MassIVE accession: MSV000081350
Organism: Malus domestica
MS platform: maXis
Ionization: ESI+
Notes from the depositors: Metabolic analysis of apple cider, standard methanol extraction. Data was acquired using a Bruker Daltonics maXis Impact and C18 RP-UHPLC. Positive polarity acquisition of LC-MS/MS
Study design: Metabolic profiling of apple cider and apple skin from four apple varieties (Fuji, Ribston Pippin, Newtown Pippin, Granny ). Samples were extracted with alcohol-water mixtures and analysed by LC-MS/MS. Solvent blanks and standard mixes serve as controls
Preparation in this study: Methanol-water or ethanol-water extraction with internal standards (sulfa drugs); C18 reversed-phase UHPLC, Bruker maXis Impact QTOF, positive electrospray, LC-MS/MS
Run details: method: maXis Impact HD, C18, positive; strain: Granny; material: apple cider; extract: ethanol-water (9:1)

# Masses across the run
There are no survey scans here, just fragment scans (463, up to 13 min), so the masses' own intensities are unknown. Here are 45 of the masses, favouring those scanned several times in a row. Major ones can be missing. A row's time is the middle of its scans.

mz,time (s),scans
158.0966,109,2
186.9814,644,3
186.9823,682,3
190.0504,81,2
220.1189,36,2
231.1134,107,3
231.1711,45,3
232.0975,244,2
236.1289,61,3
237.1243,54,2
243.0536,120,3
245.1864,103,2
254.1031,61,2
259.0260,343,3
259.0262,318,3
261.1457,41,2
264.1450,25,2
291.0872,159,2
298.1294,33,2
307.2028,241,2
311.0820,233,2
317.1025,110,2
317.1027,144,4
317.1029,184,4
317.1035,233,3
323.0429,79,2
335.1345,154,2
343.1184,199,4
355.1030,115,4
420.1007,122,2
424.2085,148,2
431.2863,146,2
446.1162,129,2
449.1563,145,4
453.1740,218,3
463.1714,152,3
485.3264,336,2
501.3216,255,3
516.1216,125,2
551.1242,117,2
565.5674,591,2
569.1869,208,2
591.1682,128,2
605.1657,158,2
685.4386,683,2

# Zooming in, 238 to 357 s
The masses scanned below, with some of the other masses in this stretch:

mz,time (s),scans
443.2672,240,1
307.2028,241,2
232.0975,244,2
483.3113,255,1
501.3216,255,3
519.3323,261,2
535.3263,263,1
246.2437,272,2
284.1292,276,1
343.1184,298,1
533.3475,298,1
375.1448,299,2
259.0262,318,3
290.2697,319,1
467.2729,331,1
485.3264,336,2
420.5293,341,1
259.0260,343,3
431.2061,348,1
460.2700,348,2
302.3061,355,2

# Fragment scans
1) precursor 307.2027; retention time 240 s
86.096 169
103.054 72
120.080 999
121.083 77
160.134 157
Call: C17H27N2O3+; most likely C17H26N2O3 as [M+H]+. No structure assigned. Estimated probability 1.00. Class: Carboxylic acids and derivatives.
Ranked candidates for C17H26N2O3 [M+H]+: CCOC(=O)C(CC(C)C)NC(=O)C(N)Cc1ccccc1 (in silico), p=0.20; other, p=0.80
Peaks: 86.096 = C5H12N+; 103.054 = C8H7+; 120.080 = C8H10N+; 160.134 = C8H18NO2+

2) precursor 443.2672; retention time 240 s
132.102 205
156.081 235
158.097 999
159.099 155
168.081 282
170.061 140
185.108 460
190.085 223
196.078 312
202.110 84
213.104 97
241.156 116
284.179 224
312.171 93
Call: C24H35N4O4+; most likely C24H34N4O4 as [M+H]+. No structure assigned. Estimated probability 0.94.
Peaks: 132.102 = C6H14NO2+; 156.081 = C11H10N+; 158.097 = C11H12N+; 168.081 = C12H10N+; 185.108 = C12H13N2+; 190.085 = C11H12NO2+; 241.156 = C15H19N3+•

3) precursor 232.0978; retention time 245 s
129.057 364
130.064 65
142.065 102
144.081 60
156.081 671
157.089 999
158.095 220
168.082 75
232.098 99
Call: Ion formula probably C13H14NO3+. The call may need more than this one scan. Estimated probability 0.73.
Peaks: 129.057 = C9H7N+•; 142.065 = C10H8N+; 144.081 = C10H10N+; 156.081 = C11H10N+; 157.089 = C11H11N+•; 168.082 = C12H10N+; 232.098 = C13H14NO3+ precursor

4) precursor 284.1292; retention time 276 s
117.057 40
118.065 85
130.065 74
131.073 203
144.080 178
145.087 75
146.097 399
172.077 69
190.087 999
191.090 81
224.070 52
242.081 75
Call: C17H18NO3+; most likely C17H17NO3 as [M+H]+. No structure assigned. Estimated probability 0.94.
Peaks: 118.065 = C8H8N+; 130.065 = C9H8N+; 131.073 = C9H9N+•; 144.080 = C10H10N+; 146.097 = C10H12N+; 190.087 = C11H12NO2+; 224.070 = C14H10NO2+; 242.081 = C14H12NO3+

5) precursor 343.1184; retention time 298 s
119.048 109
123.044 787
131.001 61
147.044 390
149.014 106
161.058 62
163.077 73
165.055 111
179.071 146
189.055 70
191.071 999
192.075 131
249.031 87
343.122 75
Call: The ion is C19H19O6+. Estimated probability 0.98. Class: Flavonoids.
Ranked candidates: Pyranochromene, CC1CC(O)Oc2cc(O)c3c(c21)OC(c1ccc(O)c(O)c1)C(O)C3 as [M+H-H2O]+, p=0.09; CC1C=COc2cc(O)c3c(c21)OC(c1ccc(O)c(O)c1)C(O)C3 as [M+H]+ (in silico), p=0.05; C=Cc1c(O)c(C=C)c2c(c1O)CC(O)C(c1ccc(O)c(O)c1)O2 as [M+H]+, p=0.04; other, p=0.82
Peaks: 123.044 = C7H7O2+; 147.044 = C9H7O2+; 165.055 = C9H9O3+; 179.071 = C10H11O3+; 189.055 = C11H9O3+; 191.071 = C11H11O3+

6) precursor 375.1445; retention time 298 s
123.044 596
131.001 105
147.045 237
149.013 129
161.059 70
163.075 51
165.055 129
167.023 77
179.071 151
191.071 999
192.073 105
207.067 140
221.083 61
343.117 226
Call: Mass differences fit CH4O to 343.117. By mass alone: 123.044 C7H7O2+.

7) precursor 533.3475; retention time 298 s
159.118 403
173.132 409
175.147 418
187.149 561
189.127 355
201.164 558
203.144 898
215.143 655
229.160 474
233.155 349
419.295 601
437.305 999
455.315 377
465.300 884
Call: C31H49O7+; most likely C31H48O7 as [M+H]+. No structure assigned. Estimated probability 0.90.
Peaks: 173.132 = C13H17+; 175.147 = C13H19+; 189.127 = C13H17O+; 201.164 = C15H21+; 215.143 = C15H19O+; 419.295 = C29H39O2+; 437.305 = C29H41O3+; 455.315 = C29H43O4+; 465.300 = C30H41O4+

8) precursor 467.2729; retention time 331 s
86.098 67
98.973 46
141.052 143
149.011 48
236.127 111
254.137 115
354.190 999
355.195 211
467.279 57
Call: C22H40N2NaO7+; most likely C22H40N2O7 as [M+Na]+. No structure assigned. Estimated probability 0.96. Class: Peptidomimetics.
Peaks: 141.052 = C5H10NaO3+; 236.127 = C13H18NO3+; 254.137 = C13H20NO4+

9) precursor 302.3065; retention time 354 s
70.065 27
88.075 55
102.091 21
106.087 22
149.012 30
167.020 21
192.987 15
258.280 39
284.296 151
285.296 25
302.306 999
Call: The ion is C18H40NO2+. Estimated probability 1.00.
Peaks: 70.065 = C4H8N+; 88.075 = C4H10NO+; 102.091 = C5H12NO+; 106.087 = C4H12NO2+; 258.280 = C16H36NO+; 284.296 = C18H38NO+; 302.306 = C18H40NO2+ precursor

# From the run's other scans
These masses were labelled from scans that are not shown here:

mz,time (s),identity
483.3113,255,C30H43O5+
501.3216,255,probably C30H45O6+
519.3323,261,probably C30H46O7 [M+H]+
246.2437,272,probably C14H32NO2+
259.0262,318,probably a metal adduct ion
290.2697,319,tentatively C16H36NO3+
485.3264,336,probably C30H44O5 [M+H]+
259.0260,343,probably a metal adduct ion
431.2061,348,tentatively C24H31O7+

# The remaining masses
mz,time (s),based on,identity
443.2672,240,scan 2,probably C24H34N4O4 [M+H]+
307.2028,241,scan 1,probably C17H26N2O3 [M+H]+
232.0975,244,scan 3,tentatively C13H14NO3+
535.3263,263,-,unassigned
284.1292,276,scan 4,probably C17H17NO3 [M+H]+
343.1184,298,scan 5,C19H19O6+
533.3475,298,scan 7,probably C31H48O7 [M+H]+
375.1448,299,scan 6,unassigned
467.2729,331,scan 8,probably C22H40N2O7 [M+Na]+
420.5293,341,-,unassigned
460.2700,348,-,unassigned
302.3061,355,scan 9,C18H40NO2+